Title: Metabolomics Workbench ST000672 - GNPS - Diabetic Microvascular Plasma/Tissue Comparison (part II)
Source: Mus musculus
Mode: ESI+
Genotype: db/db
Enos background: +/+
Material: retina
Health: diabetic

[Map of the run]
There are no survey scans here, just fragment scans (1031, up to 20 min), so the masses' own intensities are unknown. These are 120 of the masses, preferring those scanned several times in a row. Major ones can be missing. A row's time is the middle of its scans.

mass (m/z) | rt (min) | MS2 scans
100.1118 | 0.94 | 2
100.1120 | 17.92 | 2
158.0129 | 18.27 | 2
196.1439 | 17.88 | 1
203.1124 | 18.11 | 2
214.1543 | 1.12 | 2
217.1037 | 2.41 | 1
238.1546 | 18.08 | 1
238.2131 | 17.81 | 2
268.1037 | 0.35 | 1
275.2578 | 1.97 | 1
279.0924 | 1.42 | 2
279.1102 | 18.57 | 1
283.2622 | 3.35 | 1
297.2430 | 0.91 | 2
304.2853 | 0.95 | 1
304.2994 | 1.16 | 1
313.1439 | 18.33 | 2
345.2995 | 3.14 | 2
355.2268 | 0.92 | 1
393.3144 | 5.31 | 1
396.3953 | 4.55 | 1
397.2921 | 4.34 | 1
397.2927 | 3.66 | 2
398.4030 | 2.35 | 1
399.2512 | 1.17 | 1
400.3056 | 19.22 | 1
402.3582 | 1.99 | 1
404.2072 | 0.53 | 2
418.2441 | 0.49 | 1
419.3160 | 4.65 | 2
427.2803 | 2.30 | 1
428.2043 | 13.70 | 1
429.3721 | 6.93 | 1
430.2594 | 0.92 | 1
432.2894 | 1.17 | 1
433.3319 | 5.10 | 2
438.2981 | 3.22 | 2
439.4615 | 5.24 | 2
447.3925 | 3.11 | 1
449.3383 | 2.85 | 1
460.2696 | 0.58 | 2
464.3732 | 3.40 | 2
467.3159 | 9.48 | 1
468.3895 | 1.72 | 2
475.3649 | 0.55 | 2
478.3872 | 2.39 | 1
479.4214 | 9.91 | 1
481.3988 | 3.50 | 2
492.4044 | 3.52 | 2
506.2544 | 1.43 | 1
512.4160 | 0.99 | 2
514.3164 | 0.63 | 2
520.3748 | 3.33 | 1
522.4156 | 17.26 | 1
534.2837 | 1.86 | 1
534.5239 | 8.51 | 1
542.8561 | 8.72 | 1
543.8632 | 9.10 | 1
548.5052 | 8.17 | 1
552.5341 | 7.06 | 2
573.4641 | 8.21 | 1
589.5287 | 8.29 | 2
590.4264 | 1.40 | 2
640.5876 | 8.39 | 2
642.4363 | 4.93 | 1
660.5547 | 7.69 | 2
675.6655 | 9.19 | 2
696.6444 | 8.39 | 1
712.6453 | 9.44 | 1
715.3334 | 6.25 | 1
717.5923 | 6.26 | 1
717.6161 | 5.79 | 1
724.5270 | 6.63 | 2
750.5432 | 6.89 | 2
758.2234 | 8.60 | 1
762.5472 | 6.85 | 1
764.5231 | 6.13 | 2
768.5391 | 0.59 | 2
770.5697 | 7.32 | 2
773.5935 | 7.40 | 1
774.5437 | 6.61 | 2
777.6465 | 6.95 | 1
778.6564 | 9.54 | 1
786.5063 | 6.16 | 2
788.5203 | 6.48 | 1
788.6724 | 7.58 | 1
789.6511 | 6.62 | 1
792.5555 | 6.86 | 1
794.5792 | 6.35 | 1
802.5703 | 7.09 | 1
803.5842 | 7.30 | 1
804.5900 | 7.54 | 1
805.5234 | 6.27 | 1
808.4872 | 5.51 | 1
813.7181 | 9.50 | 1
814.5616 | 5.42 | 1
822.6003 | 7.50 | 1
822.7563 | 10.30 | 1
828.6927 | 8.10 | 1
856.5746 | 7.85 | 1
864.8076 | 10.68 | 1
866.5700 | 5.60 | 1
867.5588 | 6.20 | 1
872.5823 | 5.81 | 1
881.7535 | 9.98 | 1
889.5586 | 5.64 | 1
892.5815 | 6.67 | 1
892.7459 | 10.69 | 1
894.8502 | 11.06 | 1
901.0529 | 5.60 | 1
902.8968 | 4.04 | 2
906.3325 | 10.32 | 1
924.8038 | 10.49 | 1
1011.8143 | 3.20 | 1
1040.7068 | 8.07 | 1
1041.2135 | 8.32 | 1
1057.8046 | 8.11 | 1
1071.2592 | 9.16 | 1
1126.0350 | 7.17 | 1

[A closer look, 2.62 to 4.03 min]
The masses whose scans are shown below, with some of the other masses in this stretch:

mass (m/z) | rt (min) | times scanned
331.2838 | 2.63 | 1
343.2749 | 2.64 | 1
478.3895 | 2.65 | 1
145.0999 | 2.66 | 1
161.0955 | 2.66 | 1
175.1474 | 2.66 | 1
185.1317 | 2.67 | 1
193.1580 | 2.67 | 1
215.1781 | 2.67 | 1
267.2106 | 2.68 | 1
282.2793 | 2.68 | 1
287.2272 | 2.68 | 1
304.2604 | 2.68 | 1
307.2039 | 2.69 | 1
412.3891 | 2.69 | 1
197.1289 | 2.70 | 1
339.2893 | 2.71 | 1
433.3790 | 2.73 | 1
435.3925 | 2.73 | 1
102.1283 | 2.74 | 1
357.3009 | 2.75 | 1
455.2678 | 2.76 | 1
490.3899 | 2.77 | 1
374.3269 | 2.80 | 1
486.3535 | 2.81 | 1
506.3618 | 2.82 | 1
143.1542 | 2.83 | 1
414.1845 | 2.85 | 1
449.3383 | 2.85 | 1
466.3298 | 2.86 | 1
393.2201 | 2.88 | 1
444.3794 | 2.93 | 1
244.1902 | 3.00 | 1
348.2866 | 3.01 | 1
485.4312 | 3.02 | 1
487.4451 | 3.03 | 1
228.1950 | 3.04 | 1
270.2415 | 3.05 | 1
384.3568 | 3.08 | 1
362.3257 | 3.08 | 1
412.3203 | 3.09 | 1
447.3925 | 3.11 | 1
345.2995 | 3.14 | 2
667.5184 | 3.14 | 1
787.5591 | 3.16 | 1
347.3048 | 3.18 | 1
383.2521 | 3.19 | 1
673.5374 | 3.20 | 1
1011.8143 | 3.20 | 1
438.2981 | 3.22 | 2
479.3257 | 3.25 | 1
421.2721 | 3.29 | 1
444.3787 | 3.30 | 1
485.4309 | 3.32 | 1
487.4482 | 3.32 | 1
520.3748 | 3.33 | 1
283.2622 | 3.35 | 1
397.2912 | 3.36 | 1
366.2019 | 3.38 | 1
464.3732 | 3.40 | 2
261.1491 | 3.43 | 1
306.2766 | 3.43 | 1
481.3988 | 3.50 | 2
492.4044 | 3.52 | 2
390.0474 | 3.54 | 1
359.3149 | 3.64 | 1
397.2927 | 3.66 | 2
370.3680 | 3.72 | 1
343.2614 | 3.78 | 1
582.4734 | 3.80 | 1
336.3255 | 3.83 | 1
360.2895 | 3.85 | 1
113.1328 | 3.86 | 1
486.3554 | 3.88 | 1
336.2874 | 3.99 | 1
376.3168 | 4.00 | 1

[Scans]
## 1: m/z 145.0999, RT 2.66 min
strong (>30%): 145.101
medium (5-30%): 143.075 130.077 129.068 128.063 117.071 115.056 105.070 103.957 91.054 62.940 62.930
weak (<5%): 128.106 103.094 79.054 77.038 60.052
Ion formula C11H13+; adduct and structure open.

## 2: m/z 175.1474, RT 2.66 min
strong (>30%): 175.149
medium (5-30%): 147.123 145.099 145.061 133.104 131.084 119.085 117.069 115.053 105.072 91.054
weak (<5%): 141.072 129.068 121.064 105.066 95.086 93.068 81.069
Ion formula C13H19+; adduct and structure open. A better scan would help confirm this.

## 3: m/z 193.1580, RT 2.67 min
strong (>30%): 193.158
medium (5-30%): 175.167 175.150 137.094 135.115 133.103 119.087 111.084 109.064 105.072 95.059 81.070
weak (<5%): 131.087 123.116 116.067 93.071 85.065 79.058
Ion formula C13H21O+; adduct and structure open. A better scan would help confirm this. Estimated probability 0.98.
Peak assignments: 81.070 C6H9+ | 85.065 C5H9O+ | 93.071 C7H9+ | 109.064 C7H9O+ | 119.087 C9H11+ | 131.087 C10H11+ | 133.103 C10H13+ | 175.150 C13H19+ | 193.158 C13H21O+ precursor

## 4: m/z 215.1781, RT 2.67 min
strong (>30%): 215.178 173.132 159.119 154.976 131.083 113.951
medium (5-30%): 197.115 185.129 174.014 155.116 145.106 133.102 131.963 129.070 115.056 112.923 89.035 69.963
Ion formula probably C16H23+. The call may need more than this one scan. Some main peaks are unassigned, so the spectrum may be mixed.

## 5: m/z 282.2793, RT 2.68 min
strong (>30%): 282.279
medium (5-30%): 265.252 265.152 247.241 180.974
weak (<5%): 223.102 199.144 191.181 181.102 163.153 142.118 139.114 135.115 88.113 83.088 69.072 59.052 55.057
C18H36NO+; most likely C18H35NO as [M+H]+. No structure assigned.

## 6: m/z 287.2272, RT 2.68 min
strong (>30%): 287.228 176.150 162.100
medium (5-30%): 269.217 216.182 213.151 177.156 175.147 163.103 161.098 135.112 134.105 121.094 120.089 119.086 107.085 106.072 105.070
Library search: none. Formula: undetermined. Precursor loses H2O to 269.217.

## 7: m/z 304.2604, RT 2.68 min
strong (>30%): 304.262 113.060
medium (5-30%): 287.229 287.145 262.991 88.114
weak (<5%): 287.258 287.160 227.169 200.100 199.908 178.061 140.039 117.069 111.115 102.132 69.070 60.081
Comes out with scan 5, and the two masses fit one molecule, C18H35NO, as [M+H]+ there and [M+Na]+ here. So this ion is probably C18H35NNaO+.

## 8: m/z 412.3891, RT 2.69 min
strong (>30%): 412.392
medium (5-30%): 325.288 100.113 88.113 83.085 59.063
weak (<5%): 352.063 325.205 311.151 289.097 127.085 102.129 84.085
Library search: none. Formula: undetermined. Low-mass fragments fit 100.113 C6H14N+, 88.113 C5H14N+, 83.085 C6H11+.

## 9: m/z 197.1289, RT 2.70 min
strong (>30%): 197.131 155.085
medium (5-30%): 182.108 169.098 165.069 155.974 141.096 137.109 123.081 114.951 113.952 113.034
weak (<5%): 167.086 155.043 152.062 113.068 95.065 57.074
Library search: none. Formula: undetermined. Precursor loses C2H4 to 169.098, C2H4O2 to 137.109. Low-mass fragments fit 137.109 C8H13N2+, 113.034 C4H5N2O2+.

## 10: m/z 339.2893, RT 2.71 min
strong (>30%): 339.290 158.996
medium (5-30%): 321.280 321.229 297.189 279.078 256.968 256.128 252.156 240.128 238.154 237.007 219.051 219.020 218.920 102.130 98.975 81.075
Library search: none. Formula: undetermined. Precursor loses H2O to 321.280.

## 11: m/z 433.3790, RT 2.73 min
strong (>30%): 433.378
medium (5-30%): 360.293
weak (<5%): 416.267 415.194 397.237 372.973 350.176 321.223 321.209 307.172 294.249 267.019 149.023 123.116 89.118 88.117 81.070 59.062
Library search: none. Candidate ion formulas, none certain: C27H49N2O2+, score 0.23.

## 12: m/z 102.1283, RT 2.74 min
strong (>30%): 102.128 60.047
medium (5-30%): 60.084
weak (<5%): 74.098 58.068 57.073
Ion formula probably C6H16N+.

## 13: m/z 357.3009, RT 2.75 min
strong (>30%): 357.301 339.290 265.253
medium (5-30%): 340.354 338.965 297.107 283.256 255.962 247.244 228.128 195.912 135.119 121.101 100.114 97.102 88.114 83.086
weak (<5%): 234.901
C21H41O4+; most likely C21H40O4 as [M+H]+. No structure assigned. Estimated probability 0.97. Likely class: Glycerolipids.
Peak assignments: 83.086 C6H11+ | 97.102 C7H13+ | 121.101 C9H13+ | 247.244 C18H31+ | 265.253 C18H33O+ | 339.290 C21H39O3+ | 357.301 C21H41O4+ precursor

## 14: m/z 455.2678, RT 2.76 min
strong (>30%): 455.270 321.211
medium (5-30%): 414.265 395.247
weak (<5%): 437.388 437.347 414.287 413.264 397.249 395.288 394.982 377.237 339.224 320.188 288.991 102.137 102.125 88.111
Ion formula probably C28H36N2NaO2+. Another ion of the same compound would help confirm this. Estimated probability 0.55.
Peak assignments: 395.247 C26H32N2Na+ | 455.270 C28H36N2NaO2+ precursor

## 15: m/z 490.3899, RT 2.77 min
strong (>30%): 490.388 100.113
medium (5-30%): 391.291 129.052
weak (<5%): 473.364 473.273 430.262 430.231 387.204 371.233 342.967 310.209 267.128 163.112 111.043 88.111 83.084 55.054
Ion formula probably C30H52NO4+. Estimated probability 0.69. Likely class: Steroids and steroid derivatives. A better scan would help confirm this.
Peak assignments: 88.111 C5H14N+ | 100.113 C6H14N+ | 163.112 C11H15O+ | 473.364 C30H49O4+ | 490.388 C30H52NO4+ precursor

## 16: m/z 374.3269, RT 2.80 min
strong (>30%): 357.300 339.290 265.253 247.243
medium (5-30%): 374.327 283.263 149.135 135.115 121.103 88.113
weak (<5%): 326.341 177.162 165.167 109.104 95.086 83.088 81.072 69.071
Elutes with scan 13, and the two masses fit one molecule, C21H40O4, as [M+H]+ there and [M+NH4]+ here. Likely the lipid MG 18:1 (C21H40O4, [M+NH4]+). Estimated probability 0.90.
Peak assignments: 95.086 C7H11+ | 121.103 C9H13+ | 247.243 C18H31+ | 265.253 C18H33O+ | 283.263 C18H35O2+ | 339.290 C21H39O3+ | 357.300 C21H41O4+ | 374.327 C21H44NO4+ precursor

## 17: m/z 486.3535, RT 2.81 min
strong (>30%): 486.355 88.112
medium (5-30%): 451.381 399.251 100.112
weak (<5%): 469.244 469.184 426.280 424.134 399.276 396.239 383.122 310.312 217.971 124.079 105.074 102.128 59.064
Ion formula probably C28H49NNaO4+. Another ion of the same compound would help confirm this. Estimated probability 0.64.
Peak assignments: 88.112 C5H14N+ | 100.112 C6H14N+ | 102.128 C6H16N+ | 310.312 C20H40NO+ | 399.251 C23H36NaO4+ | 486.355 C28H49NNaO4+ precursor

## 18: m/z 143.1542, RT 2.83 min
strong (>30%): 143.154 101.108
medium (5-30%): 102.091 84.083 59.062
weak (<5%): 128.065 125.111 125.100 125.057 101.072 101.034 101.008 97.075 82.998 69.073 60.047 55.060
Ion formula probably C8H19N2+. A better scan would help confirm this.

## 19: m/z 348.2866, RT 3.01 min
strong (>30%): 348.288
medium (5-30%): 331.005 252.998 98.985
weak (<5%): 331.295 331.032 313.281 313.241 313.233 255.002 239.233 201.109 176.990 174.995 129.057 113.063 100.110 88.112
Ion formula C20H39NNaO2+; adduct and structure open. Another ion of the same compound would help confirm this.

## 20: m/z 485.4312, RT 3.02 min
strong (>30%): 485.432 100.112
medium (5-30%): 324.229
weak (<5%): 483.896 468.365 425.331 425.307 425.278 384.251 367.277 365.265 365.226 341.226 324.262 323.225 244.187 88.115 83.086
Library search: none. Candidate ion formulas, none certain: C28H57N2O4+, score 0.13. Low-mass fragments fit 100.112 C6H14N+, 83.086 C6H11+.

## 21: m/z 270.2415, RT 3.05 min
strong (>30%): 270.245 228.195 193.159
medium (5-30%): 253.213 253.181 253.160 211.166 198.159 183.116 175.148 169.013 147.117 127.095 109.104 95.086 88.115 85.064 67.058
C16H32NO2+; most likely C16H31NO2 as [M+H]+. No structure assigned. A better scan would help confirm this. Estimated probability 0.81.
Peak assignments: 85.064 C5H9O+ | 95.086 C7H11+ | 147.117 C11H15+ | 175.148 C13H19+ | 193.159 C13H21O+ | 228.195 C13H26NO2+ | 270.245 C16H32NO2+ precursor

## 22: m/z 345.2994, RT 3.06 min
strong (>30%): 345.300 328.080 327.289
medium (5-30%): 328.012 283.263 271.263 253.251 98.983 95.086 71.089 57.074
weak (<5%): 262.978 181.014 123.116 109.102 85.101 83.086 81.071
A weak lead: MG 17:0, C20H40O4, [M+H]+. Estimated probability 0.61.
Peak assignments: 95.086 C7H11+ | 253.251 C17H33O+ | 271.263 C17H35O2+ | 283.263 C18H35O2+ | 327.289 C20H39O3+ | 345.300 C20H41O4+ precursor

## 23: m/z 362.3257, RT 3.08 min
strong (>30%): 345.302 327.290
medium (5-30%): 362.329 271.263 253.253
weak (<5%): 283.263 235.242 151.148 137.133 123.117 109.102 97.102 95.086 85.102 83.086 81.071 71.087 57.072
Comes out with scan 22, and the two masses fit one molecule, C20H40O4, as [M+H]+ there and [M+NH4]+ here. Likely the lipid MG 17:0 (C20H40O4, [M+NH4]+). Estimated probability 0.83.
Peak assignments: 253.253 C17H33O+ | 271.263 C17H35O2+ | 327.290 C20H39O3+ | 345.302 C20H41O4+ | 362.329 C20H44NO4+ precursor

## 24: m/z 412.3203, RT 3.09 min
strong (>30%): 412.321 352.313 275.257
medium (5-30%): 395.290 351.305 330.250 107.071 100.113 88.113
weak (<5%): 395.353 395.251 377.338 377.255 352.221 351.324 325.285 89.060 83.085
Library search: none. Formula: undetermined. Low-mass fragments fit 100.113 C6H14N+, 88.113 C5H14N+.

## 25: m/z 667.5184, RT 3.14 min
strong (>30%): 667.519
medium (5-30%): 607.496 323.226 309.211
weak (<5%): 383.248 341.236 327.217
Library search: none. Candidate ion formulas, none certain: C36H77O6P2+, score 0.19; C38H72N2O5P+, score 0.08. Precursor loses C2H4O2 to 607.496.

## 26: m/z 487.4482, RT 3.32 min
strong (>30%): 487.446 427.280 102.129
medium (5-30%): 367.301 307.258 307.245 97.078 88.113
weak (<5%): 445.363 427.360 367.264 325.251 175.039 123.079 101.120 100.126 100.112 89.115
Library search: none. Formula: undetermined. Low-mass fragments fit 102.129 C6H16N+, 88.113 C5H14N+.

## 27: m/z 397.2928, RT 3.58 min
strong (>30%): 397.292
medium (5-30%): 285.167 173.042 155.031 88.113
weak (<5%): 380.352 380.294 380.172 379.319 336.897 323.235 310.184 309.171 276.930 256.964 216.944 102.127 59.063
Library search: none. Formula: undetermined. Low-mass fragments fit 102.127 C6H16N+, 88.113 C5H14N+.

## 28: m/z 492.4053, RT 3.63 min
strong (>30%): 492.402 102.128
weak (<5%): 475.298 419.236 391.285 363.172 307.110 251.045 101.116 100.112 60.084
Ion formula probably C30H54NO4+. A better scan would help confirm this. Estimated probability 0.71.

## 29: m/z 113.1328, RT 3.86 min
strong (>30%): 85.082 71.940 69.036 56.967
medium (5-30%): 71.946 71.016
Ion formula probably C8H17+.

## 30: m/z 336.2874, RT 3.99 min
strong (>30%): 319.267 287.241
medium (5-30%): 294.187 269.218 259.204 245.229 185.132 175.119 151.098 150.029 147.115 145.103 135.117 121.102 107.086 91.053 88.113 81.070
Ion formula probably C21H38NO2+. A better scan would help confirm this.

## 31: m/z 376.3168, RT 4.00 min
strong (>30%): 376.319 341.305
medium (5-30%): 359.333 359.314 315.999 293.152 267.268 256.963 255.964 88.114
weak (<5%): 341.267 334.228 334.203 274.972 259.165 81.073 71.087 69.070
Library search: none. Formula: undetermined. Low-mass fragments fit 71.087 C5H11+, 69.070 C5H9+.

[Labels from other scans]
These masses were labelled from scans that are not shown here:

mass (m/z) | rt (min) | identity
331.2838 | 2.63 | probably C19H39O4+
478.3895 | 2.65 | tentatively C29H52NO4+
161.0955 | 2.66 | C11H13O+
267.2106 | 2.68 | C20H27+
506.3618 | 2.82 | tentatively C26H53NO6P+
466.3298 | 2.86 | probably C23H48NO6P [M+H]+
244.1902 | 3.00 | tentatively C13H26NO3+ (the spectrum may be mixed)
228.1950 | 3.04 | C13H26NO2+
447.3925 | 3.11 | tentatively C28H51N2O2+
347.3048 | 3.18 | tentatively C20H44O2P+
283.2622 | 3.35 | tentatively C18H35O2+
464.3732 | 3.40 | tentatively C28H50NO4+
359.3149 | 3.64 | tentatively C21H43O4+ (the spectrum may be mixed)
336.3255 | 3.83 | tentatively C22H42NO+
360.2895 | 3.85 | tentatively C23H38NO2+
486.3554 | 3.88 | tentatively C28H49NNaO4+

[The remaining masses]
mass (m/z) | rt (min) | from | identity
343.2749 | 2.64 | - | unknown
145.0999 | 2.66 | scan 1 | probably C11H13+
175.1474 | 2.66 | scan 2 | probably C13H19+
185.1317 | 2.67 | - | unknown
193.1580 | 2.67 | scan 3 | probably C13H21O+
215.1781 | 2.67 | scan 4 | tentatively C16H23+ (the spectrum may be mixed)
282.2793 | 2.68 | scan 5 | probably C18H35NO [M+H]+
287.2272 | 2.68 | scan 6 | unknown
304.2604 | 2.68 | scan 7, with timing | probably [M+Na]+ of the molecule that gives 282.2793 (C18H35NO)
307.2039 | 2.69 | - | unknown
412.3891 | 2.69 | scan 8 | unknown
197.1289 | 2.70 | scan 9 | unknown
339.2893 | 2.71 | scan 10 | unknown
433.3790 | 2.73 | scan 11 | unknown
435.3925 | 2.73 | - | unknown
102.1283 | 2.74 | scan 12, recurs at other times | tentatively C6H16N+ (perhaps background, or a peak's tail)
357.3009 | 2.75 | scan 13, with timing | probably [M+H]+ of the molecule that gives 374.3269 (likely MG 18:1)
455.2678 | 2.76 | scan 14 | tentatively C28H36N2NaO2+
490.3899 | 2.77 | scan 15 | tentatively C30H52NO4+
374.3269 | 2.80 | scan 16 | likely MG 18:1, C21H40O4 [M+NH4]+
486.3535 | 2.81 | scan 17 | tentatively C28H49NNaO4+
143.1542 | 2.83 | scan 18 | tentatively C8H19N2+
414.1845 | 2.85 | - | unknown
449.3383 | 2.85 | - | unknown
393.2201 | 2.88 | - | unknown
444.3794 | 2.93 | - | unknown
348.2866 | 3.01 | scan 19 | probably C20H39NNaO2+
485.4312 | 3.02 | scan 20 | unknown
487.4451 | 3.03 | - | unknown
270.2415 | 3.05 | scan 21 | probably C16H31NO2 [M+H]+
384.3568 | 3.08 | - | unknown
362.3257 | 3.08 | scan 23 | likely MG 17:0, C20H40O4 [M+NH4]+
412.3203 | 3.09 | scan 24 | unknown
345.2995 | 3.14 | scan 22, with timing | probably [M+H]+ of the molecule that gives 362.3257 (likely MG 17:0)
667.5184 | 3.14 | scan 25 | unknown
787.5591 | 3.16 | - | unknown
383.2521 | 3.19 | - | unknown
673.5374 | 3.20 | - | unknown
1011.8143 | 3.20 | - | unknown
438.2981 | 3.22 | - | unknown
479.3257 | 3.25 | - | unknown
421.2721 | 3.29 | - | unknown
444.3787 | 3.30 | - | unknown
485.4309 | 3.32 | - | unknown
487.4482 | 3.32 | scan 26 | unknown
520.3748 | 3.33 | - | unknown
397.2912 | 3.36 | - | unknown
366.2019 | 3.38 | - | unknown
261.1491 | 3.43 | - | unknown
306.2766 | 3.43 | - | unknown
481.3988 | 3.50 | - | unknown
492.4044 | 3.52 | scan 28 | tentatively C30H54NO4+
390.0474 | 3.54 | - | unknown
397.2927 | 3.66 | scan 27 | unknown
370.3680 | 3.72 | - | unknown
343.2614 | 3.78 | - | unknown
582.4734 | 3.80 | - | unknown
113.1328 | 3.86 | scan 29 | tentatively C8H17+
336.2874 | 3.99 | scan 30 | tentatively C21H38NO2+
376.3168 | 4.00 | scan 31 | unknown

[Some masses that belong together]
- At 2.68 min, 2 masses probably come from one molecule, C18H35NO: 282.2793 [M+H]+ and 304.2604 [M+Na]+.
- At 2.80 min, 2 masses probably come from one molecule, likely MG 18:1 (C21H40O4): 374.3269 [M+NH4]+ and 357.3009 [M+H]+.
- At 3.08 min, 2 masses probably come from one molecule, likely MG 17:0 (C20H40O4): 362.3257 [M+NH4]+ and 345.2995 [M+H]+.